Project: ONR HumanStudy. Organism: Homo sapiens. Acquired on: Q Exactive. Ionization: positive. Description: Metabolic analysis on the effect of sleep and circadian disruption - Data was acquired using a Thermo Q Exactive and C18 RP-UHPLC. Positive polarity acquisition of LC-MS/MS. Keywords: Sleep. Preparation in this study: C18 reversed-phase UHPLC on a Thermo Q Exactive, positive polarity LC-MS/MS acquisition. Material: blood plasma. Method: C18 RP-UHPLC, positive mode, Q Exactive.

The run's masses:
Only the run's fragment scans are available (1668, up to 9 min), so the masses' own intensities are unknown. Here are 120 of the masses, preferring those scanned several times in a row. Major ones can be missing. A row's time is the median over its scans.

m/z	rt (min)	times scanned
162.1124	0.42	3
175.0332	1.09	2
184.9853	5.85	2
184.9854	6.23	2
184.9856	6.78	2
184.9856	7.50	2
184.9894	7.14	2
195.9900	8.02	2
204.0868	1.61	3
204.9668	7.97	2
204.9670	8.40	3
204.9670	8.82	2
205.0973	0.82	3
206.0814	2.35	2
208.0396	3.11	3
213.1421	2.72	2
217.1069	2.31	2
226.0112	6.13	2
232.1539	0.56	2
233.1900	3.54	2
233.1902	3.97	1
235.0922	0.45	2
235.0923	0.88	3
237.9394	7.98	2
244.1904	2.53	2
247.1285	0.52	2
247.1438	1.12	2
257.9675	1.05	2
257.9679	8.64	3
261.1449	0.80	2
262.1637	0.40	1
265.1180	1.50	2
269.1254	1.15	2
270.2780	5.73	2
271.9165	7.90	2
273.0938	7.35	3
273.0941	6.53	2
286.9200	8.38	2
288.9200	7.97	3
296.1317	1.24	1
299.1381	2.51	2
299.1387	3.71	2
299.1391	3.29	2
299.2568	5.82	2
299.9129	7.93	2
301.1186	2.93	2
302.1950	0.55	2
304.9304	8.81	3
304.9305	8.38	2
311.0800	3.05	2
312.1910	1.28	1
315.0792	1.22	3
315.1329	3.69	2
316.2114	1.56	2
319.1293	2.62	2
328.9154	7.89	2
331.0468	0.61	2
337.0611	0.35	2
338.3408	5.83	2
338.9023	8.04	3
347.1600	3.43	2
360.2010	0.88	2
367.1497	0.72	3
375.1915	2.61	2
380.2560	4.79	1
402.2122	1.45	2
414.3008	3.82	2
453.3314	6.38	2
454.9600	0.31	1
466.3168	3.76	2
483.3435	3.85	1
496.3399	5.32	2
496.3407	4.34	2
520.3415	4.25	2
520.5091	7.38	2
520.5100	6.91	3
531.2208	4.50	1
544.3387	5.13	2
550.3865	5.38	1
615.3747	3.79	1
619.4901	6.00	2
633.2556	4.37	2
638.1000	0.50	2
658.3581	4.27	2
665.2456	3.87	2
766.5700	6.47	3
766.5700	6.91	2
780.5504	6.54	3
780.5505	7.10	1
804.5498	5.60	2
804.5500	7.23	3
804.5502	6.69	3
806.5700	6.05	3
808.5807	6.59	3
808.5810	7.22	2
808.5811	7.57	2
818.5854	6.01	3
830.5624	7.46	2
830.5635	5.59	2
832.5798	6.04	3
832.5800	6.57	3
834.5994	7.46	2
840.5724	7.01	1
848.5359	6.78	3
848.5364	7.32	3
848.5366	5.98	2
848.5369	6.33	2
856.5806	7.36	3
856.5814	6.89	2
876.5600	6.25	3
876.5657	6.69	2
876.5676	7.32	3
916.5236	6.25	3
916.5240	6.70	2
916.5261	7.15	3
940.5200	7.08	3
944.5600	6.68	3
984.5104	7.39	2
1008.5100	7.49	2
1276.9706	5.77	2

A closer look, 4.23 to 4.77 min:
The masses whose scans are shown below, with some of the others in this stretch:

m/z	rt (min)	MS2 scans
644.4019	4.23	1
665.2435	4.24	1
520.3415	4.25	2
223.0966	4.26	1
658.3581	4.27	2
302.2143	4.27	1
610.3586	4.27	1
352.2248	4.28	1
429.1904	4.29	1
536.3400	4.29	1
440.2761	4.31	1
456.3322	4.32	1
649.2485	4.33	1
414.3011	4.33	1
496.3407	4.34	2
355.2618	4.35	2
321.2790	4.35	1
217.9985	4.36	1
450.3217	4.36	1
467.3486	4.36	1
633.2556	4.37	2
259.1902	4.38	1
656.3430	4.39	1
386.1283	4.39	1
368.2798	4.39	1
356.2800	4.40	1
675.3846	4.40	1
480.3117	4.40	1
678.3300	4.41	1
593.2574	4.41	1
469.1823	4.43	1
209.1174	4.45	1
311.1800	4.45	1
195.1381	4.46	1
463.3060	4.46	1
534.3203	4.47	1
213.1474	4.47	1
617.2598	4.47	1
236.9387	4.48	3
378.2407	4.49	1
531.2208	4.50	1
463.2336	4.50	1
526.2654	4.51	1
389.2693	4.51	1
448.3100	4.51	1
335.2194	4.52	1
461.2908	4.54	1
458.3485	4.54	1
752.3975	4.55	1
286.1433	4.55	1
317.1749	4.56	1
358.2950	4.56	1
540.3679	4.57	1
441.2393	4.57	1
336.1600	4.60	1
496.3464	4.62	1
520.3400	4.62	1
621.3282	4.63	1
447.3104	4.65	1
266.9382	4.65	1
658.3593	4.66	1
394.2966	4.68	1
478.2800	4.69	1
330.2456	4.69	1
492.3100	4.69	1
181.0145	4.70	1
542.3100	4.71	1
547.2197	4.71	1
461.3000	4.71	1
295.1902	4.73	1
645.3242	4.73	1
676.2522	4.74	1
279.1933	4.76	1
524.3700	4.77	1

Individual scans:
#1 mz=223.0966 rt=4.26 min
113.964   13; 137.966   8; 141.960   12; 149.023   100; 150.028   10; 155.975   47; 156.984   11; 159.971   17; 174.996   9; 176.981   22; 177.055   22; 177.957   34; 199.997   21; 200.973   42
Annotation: Best structure, with high confidence: Diethyl phthalate, CCOC(=O)c1ccccc1C(=O)OCC (C12H14O4, [M+H]+). Much of the strong signal is not assigned to this ion.

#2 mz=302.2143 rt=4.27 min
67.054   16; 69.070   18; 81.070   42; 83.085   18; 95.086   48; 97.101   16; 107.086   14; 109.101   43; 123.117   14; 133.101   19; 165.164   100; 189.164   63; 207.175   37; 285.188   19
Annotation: Tentative composition C16H32NO2S+. Confidence 0.81.
Fragment ions:
  m/z 67.054 C5H7+
  m/z 69.070 C5H9+
  m/z 81.070 C6H9+
  m/z 83.085 C6H11+
  m/z 95.086 C7H11+
  m/z 97.101 C7H13+
  m/z 107.086 C8H11+
  m/z 109.101 C8H13+
  m/z 123.117 C9H15+
  m/z 133.101 C10H13+
  m/z 165.164 C12H21+
  m/z 189.164 C14H21+
  m/z 207.175 C14H23O+
  m/z 285.188 C16H29O2S+

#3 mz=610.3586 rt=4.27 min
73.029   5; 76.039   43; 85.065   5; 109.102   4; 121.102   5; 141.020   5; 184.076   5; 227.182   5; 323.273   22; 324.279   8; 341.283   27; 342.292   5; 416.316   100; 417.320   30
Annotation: Tentatively CC(CCC(=O)NCC(=O)O)C1CCC2C3CCC4CC(OC5OC(C(=O)O)C(O)C(O)C5O)CCC4(C)C3CCC12C or a related isomer (C32H51NO10, [M+H]+). Confidence 0.52. Likely class: Steroids and steroid derivatives.
Structure candidates for C32H51NO10 [M+H]+, most likely first:
  33% CC(CCC(=O)NCC(=O)O)C1CCC2C3CCC4CC(OC5OC(C(=O)O)C(O)C(O)C5O)CCC4(C)C3CCC12C
  4% CC(CCC(=O)NCC(=O)O)C1CCC2C3CCC4CC(OC(=O)C(O)C(O)C(O)C(O)C=O)CCC4(C)C3CCC12C (in silico)
  63% not listed
Fragment ions:
  m/z 73.029 C3H5O2+
  m/z 76.039 C2H6NO2+
  m/z 85.065 C5H9O+
  m/z 109.102 C8H13+
  m/z 121.102 C9H13+
  m/z 184.076 C12H10NO+
  m/z 323.273 C24H35+
  m/z 341.283 C24H37O+
  m/z 416.316 C26H42NO3+

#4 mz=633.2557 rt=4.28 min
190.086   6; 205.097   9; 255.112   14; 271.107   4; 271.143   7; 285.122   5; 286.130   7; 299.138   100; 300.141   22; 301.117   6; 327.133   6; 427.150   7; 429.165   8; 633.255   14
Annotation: Tentative composition C33H37N4O9+. Confidence 0.66.
Fragment ions:
  m/z 190.086 C11H12NO2+
  m/z 205.097 C11H13N2O2+
  m/z 255.112 C15H15N2O2+
  m/z 271.107 C15H15N2O3+
  m/z 271.143 C16H19N2O2+
  m/z 285.122 C16H17N2O3+
  m/z 286.130 C13H20NO6+
  m/z 299.138 C17H19N2O3+
  m/z 301.117 C16H17N2O4+
  m/z 327.133 C18H19N2O4+
  m/z 427.150 C22H23N2O7+
  m/z 429.165 C22H25N2O7+
  m/z 633.255 C33H37N4O9+ (precursor)

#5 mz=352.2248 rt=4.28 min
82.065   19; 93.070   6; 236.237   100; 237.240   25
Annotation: The ion is C16H35NO5P+. Much of the strong signal is not assigned to this ion.

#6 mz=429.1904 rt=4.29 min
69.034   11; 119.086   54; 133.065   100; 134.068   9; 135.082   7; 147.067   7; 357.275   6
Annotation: Tentative composition C24H29O7+. Confidence 0.88.
Fragment ions:
  m/z 69.034 C4H5O+
  m/z 119.086 C9H11+
  m/z 133.065 C9H9O+

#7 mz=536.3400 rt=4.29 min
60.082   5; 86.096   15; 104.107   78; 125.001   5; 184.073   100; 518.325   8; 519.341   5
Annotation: By mass alone: 104.107 C5H14NO+, 86.096 C5H12N+. Often a marker: 104.107 (choline); isomers are possible.

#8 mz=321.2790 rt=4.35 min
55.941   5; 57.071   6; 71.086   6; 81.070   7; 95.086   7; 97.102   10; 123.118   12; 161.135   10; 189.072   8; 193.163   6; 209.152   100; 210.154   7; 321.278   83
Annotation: Tentative composition C21H37O2+. The call may need more than this one scan.

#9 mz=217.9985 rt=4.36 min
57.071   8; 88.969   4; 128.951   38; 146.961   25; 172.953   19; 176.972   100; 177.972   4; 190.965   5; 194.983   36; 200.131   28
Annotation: Reads as inorganic or metal-containing ion. Confidence 0.80.

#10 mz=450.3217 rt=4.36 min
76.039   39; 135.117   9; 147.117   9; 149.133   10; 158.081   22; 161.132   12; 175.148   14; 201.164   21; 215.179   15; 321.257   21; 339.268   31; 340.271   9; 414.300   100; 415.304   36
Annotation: [M+H]+, C26H43NO5, CC(CCC(=O)NCC(=O)O)C1CCC2C3C(O)CC4CC(O)CCC4(C)C3CCC12C, Glycoursodeoxycholic acid [level 2] The isomer glycodeoxycholic acid (CC(CCC(=O)NCC(=O)O)C1CCC2C3CCC4CC(O)CCC4(C)C3CC(O)C12C) fits about as well. (Steroids and steroid derivatives).
Fragment ions:
  m/z 76.039 C2H6NO2+
  m/z 135.117 C10H15+
  m/z 147.117 C11H15+
  m/z 149.133 C11H17+
  m/z 158.081 C7H12NO3+
  m/z 161.132 C12H17+
  m/z 175.148 C13H19+
  m/z 201.164 C15H21+
  m/z 215.179 C16H23+
  m/z 321.257 C24H33+
  m/z 339.268 C24H35O+
  m/z 414.300 C26H40NO3+

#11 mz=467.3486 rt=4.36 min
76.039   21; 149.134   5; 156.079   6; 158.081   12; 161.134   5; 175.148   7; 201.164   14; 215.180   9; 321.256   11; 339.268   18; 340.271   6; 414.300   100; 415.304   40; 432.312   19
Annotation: Appears at about the same time as scan 10, and together they fit one molecule, C26H43NO5, as [M+H]+ there and [M+NH4]+ here. Likely Glycoursodeoxycholic acid, CC(CCC(=O)NCC(=O)O)C1CCC2C3C(O)CC4CC(O)CCC4(C)C3CCC12C or a close isomer (C26H43NO5, [M+NH4]+). Confidence 0.83. Likely class: Steroids and steroid derivatives.
Fragment ions:
  m/z 76.039 C2H6NO2+
  m/z 158.081 C7H12NO3+
  m/z 175.148 C13H19+
  m/z 201.164 C15H21+
  m/z 215.180 C16H23+
  m/z 321.256 C24H33+
  m/z 339.268 C24H35O+
  m/z 414.300 C26H40NO3+
  m/z 432.312 C26H42NO4+

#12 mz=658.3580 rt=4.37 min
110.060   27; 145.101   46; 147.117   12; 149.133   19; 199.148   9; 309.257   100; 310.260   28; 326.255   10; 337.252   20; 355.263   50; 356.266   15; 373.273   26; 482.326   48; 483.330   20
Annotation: Likely formula C36H51NO10 ([M+H]+, ion C36H52NO10+). Confidence 0.78.
Structure candidates for C36H51NO10 [M+H]+, most likely first:
  17% CC(CCC(=O)Nc1ccc(OC2OC(C(=O)O)C(O)C(O)C2O)cc1)C1CCC2C3CCC4CC(O)CCC4(C)C3CC(=O)C12C (in silico)
  83% not listed
Fragment ions:
  m/z 110.060 C6H8NO+
  m/z 145.101 C11H13+
  m/z 147.117 C11H15+
  m/z 149.133 C11H17+
  m/z 199.148 C15H19+
  m/z 309.257 C23H33+
  m/z 337.252 C24H33O+
  m/z 355.263 C24H35O2+
  m/z 373.273 C24H37O3+
  m/z 482.326 C30H44NO4+

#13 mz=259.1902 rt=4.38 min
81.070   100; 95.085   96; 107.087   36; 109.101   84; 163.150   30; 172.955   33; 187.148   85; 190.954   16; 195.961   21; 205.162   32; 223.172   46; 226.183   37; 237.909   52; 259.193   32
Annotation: Likely formula C14H26O4 ([M+H]+, ion C14H27O4+). Confidence 0.85.
Fragment ions:
  m/z 81.070 C6H9+
  m/z 95.085 C7H11+
  m/z 107.087 C8H11+
  m/z 109.101 C8H13+
  m/z 187.148 C14H19+
  m/z 259.193 C14H27O4+ (precursor)

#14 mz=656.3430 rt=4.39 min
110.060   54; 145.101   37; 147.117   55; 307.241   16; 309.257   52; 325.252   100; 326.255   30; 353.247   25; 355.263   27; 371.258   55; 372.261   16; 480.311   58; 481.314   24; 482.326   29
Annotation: Precursor loses C6H8O6 to 480.311. By mass alone: 147.117 C11H15+, 145.101 C11H13+.

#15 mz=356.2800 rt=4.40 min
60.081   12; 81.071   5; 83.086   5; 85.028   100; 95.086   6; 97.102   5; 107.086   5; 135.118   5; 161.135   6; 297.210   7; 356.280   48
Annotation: Likely formula C20H37NO4 ([M+H]+, ion C20H38NO4+). Confidence 0.90. Likely class: Fatty Acyls.
Fragment ions:
  m/z 60.081 C3H10N+
  m/z 81.071 C6H9+
  m/z 83.086 C6H11+
  m/z 85.028 C4H5O2+
  m/z 95.086 C7H11+
  m/z 97.102 C7H13+
  m/z 107.086 C8H11+
  m/z 356.280 C20H38NO4+ (precursor)

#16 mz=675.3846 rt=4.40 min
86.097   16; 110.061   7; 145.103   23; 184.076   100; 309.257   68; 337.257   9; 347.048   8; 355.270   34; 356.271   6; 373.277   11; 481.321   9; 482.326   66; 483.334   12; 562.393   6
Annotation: By mass alone: 110.061 C6H8NO+, 86.097 C5H12N+.

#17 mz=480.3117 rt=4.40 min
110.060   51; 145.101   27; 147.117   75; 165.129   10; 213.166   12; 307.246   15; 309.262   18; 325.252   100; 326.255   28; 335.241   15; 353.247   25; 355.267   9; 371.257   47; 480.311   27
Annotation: Likely formula C30H41NO4 ([M+H]+, ion C30H42NO4+). Confidence 0.76.
Structure candidates for C30H41NO4 [M+H]+, most likely first:
  9% CC(CCC(=O)Nc1ccc(O)cc1)C1CCC2C3CCC4CC(=O)CCC4(C)C3CC(=O)C12C (in silico)
  6% CC(CCC(=O)Nc1ccccc1O)C1CCC2C3CCC4CC(=O)CCC4(C)C3CC(=O)C12C (in silico)
  85% not listed
Fragment ions:
  m/z 110.060 C6H8NO+
  m/z 145.101 C11H13+
  m/z 147.117 C11H15+
  m/z 325.252 C23H33O+
  m/z 353.247 C24H33O2+
  m/z 371.257 C24H35O3+
  m/z 480.311 C30H42NO4+ (precursor)

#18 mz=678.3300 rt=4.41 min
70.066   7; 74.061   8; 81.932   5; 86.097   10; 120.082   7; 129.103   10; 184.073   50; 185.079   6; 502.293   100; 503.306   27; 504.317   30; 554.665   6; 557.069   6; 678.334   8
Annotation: By mass alone: 129.103 C6H13N2O+, 86.097 C5H12N+, 74.061 C3H8NO+, 70.066 C4H8N+.

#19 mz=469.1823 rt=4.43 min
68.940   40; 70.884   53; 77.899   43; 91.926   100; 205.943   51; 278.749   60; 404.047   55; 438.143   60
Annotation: Tentative composition C24H30NaO8+. This ion alone may not settle the call.

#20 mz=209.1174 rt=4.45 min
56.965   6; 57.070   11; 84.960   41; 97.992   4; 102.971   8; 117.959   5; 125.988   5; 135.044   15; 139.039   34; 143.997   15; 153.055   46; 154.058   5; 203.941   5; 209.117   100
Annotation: Tentative composition C12H17O3+. Possibly formed in the source. Confidence 0.67.
Fragment ions:
  m/z 57.070 C4H9+
  m/z 135.044 C8H7O2+
  m/z 139.039 C7H7O3+
  m/z 153.055 C8H9O3+
  m/z 209.117 C12H17O3+ (precursor)

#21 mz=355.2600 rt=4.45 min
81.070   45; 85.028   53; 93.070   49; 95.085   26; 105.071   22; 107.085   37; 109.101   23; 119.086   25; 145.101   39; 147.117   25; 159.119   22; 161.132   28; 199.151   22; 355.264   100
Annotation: The ion is C24H35O2+. Confidence 0.99. Likely class: Steroids and steroid derivatives.
Structure candidates for C24H38O4 [M+H-2H2O]+, most likely first:
  7% CC(CCC(=O)O)=C1CCC2C3C(O)CC4CC(O)CCC4(C)C3CCC12C
  3% CC(C=CC(=O)O)C1CCC2C3CC(O)C4CC(O)CCC4(C)C3CCC12C (in silico)
  90% not listed
Fragment ions:
  m/z 81.070 C6H9+
  m/z 85.028 C4H5O2+
  m/z 93.070 C7H9+
  m/z 95.085 C7H11+
  m/z 105.071 C8H9+
  m/z 107.085 C8H11+
  m/z 109.101 C8H13+
  m/z 119.086 C9H11+
  m/z 145.101 C11H13+
  m/z 147.117 C11H15+
  m/z 161.132 C12H17+
  m/z 355.264 C24H35O2+ (precursor)

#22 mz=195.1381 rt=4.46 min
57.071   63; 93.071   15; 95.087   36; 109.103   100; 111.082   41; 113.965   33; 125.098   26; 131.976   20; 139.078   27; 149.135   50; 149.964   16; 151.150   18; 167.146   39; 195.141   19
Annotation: The ion is C12H19O2+. This scan alone may not settle the call.

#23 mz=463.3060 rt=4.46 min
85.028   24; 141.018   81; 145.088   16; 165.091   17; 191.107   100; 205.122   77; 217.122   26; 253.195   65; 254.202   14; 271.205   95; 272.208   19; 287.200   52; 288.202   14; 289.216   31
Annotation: Likely formula C27H42O6 ([M+H]+, ion C27H43O6+). This scan alone may not settle the call. Confidence 0.86.
Fragment ions:
  m/z 85.028 C4H5O2+
  m/z 141.018 C6H5O4+
  m/z 165.091 C10H13O2+
  m/z 191.107 C12H15O2+
  m/z 205.122 C13H17O2+
  m/z 217.122 C14H17O2+
  m/z 253.195 C19H25+
  m/z 254.202 C19H26+•
  m/z 271.205 C19H27O+
  m/z 287.200 C19H27O2+
  m/z 289.216 C19H29O2+

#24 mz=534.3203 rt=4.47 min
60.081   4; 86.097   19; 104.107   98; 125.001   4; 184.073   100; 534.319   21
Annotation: Probably PC 18:2, C26H48NO8P, as [M+H]+. Confidence 0.87.
Fragment ions:
  m/z 60.081 C3H10N+
  m/z 86.097 C5H12N+
  m/z 104.107 C5H14NO+
  m/z 125.001 C2H6O4P+
  m/z 184.073 C5H15NO4P+
  m/z 534.319 C26H49NO8P+ (precursor)

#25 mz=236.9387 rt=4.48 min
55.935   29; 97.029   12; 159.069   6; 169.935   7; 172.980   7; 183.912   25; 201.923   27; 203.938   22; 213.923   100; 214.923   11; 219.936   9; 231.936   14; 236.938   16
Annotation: Reads as inorganic or metal-containing ion. Confidence 0.80.

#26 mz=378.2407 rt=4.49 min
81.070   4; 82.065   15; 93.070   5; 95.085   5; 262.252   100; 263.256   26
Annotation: The ion is C18H37NO5P+.

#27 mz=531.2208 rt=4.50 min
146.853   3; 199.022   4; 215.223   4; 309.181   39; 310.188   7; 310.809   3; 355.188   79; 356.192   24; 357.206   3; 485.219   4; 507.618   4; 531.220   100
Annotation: Likely formula C26H36O10 ([M+Na]+, ion C26H36NaO10+). Confidence 0.89.
Fragment ions:
  m/z 309.181 C19H26NaO2+
  m/z 355.188 C20H28NaO4+
  m/z 531.220 C26H36NaO10+ (precursor)

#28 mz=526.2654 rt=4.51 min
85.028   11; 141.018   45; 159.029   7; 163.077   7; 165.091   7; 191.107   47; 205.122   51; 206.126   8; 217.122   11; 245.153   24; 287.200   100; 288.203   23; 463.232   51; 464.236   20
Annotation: Comes out with scan 27, and together they fit one molecule, C26H36O10, as [M+Na]+ there and [M+NH4]+ here. That would make the ion C26H40NO10+.
Fragment ions:
  m/z 85.028 C4H5O2+
  m/z 141.018 C6H5O4+
  m/z 159.029 C6H7O5+
  m/z 165.091 C10H13O2+
  m/z 191.107 C12H15O2+
  m/z 205.122 C13H17O2+
  m/z 217.122 C14H17O2+
  m/z 245.153 C16H21O2+
  m/z 287.200 C19H27O2+
  m/z 463.232 C25H35O8+

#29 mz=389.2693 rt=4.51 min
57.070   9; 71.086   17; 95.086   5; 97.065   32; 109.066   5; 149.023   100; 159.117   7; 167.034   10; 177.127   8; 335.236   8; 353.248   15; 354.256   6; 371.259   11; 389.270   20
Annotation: The ion is C24H37O4+. Confidence 0.99.
Fragment ions:
  m/z 57.070 C4H9+
  m/z 71.086 C5H11+
  m/z 95.086 C7H11+
  m/z 97.065 C6H9O+
  m/z 149.023 C8H5O3+
  m/z 159.117 C12H15+
  m/z 167.034 C8H7O4+
  m/z 177.127 C12H17O+
  m/z 335.236 C24H31O+
  m/z 353.248 C24H33O2+
  m/z 371.259 C24H35O3+
  m/z 389.270 C24H37O4+ (precursor)

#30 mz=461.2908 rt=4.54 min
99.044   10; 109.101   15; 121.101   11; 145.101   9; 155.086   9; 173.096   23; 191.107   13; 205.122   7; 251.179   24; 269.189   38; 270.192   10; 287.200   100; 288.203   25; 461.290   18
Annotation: Likely formula C27H40O6 ([M+H]+, ion C27H41O6+). Confidence 0.93. Likely class: Steroids and steroid derivatives.
Fragment ions:
  m/z 99.044 C5H7O2+
  m/z 109.101 C8H13+
  m/z 121.101 C9H13+
  m/z 145.101 C11H13+
  m/z 155.086 C12H11+
  m/z 173.096 C12H13O+
  m/z 191.107 C12H15O2+
  m/z 205.122 C13H17O2+
  m/z 251.179 C19H23+
  m/z 269.189 C19H25O+
  m/z 287.200 C19H27O2+
  m/z 461.290 C27H41O6+ (precursor)

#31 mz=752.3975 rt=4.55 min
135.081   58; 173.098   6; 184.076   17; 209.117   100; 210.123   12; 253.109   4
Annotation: Likely formula C42H54O11 ([M+NH4]+, ion C42H58NO11+). Confidence 0.84. Likely class: Benzene and substituted derivatives.
Structure candidates for C42H54O11 [M+NH4]+, most likely first:
  15% CC(C)(c1ccc(OCC(O)CO)cc1)c1ccc(OCC(O)COCC(O)COc2ccc(C(C)(C)c3ccc(OCC(O)CO)cc3)cc2)cc1 (in silico)
  7% CC(C)(c1ccc(OCC(O)CO)cc1)c1ccc(OCC(O)COC(CO)COc2ccc(C(C)(C)c3ccc(OCC(O)CO)cc3)cc2)cc1
  78% not listed
Fragment ions:
  m/z 135.081 C9H11O+
  m/z 184.076 C12H10NO+
  m/z 209.117 C12H17O3+
  m/z 253.109 C13H17O5+

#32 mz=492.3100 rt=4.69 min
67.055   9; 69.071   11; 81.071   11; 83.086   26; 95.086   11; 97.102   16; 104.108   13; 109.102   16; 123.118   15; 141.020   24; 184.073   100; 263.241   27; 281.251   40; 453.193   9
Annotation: Fragments are those of a lysophosphatidylcholine. Mass fits LPC 16:2, C24H46NO7P, as [M+H]+.
Fragment ions:
  m/z 67.055 C5H7+
  m/z 69.071 C5H9+
  m/z 81.071 C6H9+
  m/z 83.086 C6H11+
  m/z 95.086 C7H11+
  m/z 97.102 C7H13+
  m/z 104.108 C5H14NO+
  m/z 109.102 C8H13+
  m/z 123.118 C9H15+
  m/z 184.073 C5H15NO4P+

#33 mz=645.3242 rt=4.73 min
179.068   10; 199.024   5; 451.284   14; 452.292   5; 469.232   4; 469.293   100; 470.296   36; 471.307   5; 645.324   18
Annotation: Likely formula C33H50O11 ([M+Na]+, ion C33H50NaO11+). Confidence 0.93. Likely class: Steroids and steroid derivatives.
Fragment ions:
  m/z 179.068 C8H12NaO3+
  m/z 199.024 C8H7O6+
  m/z 469.293 C27H42NaO5+
  m/z 645.324 C33H50NaO11+ (precursor)

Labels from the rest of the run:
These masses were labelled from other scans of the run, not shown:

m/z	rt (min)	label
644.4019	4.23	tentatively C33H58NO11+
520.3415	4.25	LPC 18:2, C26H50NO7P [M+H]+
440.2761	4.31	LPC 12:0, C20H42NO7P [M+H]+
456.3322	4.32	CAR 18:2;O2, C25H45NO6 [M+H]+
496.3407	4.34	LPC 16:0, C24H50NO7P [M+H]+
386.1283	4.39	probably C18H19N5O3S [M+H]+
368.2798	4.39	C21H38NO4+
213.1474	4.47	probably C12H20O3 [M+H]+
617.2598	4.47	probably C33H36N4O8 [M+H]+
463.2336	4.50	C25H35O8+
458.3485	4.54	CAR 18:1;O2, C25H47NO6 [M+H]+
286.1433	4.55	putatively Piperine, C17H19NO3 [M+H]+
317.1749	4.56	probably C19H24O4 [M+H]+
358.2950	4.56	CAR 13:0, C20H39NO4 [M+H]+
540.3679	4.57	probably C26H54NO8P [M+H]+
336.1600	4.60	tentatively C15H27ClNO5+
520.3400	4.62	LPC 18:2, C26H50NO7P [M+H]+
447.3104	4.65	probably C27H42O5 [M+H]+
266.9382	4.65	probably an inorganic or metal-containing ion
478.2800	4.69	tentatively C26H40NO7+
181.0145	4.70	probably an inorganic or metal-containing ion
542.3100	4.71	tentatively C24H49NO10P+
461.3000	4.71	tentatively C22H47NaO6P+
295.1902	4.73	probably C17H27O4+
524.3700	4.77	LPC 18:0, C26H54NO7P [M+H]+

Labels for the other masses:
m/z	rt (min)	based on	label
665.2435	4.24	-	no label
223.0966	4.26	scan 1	likely Diethyl phthalate, C12H14O4 [M+H]+ (the spectrum may be mixed), usually a lab contaminant
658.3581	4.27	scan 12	probably C36H51NO10 [M+H]+
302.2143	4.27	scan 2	tentatively C16H32NO2S+
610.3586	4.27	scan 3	tentatively CC(CCC(=O)NCC(=O)O)C1CCC2C3CCC4CC(OC5OC(C(=O)O)C(O)C(O)C5O)CCC4(C)C3CCC12C or an isomer, C32H51NO10 [M+H]+
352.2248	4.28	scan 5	probably C16H35NO5P+ (the spectrum may be mixed)
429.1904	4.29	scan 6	tentatively C24H29O7+
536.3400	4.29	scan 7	no label
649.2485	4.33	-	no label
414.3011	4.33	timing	probably [M+H-2H2O]+ of the molecule that gives 450.3217 (putatively Glycoursodeoxycholic acid or an isomer)
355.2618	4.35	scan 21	C24H35O2+
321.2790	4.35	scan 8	tentatively C21H37O2+
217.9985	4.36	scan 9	probably an inorganic or metal-containing ion
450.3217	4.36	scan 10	putatively Glycoursodeoxycholic acid or an isomer, C26H43NO5 [M+H]+
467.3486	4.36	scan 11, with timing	probably [M+NH4]+ of the molecule that gives 450.3217 (putatively Glycoursodeoxycholic acid or an isomer)
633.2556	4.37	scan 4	tentatively C33H37N4O9+
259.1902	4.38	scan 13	probably C14H26O4 [M+H]+
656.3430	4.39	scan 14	no label
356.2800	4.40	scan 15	probably C20H37NO4 [M+H]+
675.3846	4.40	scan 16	no label
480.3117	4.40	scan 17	probably C30H41NO4 [M+H]+
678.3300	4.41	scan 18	no label
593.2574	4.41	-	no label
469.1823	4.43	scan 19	tentatively C24H30NaO8+
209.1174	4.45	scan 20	tentatively C12H17O3+
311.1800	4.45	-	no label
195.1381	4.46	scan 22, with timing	probably [M+H-H2O]+ of the molecule that gives 213.1474 (C12H20O3)
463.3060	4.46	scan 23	probably C27H42O6 [M+H]+
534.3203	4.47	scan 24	likely PC 18:2, C26H48NO8P [M+H]+
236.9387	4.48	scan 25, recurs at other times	probably an inorganic or metal-containing ion (perhaps background, or a peak's tail)
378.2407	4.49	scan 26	probably C18H37NO5P+
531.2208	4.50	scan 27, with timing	probably [M+Na]+ of the molecule that gives 526.2654 (C26H36O10)
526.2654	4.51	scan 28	probably C26H36O10 [M+NH4]+
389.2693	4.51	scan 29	C24H37O4+
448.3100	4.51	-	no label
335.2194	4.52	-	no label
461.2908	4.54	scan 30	probably C27H40O6 [M+H]+
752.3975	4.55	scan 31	probably C42H54O11 [M+NH4]+
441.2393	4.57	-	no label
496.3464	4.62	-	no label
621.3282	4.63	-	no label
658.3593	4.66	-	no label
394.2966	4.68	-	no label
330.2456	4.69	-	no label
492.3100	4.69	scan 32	LPC 16:2, C24H46NO7P [M+H]+
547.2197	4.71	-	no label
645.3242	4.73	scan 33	probably C33H50O11 [M+Na]+
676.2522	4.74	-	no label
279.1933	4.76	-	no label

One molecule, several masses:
- At 4.36 min, 3 masses probably come from one molecule, putatively Glycoursodeoxycholic acid or an isomer (C26H43NO5): 450.3217 [M+H]+, 467.3486 [M+NH4]+ and 414.3011 [M+H-2H2O]+.
- At 4.47 min, 2 masses probably come from one molecule, C12H20O3: 213.1474 [M+H]+ and 195.1381 [M+H-H2O]+.
- At 4.51 min, 2 masses probably come from one molecule, C26H36O10: 526.2654 [M+NH4]+ and 531.2208 [M+Na]+.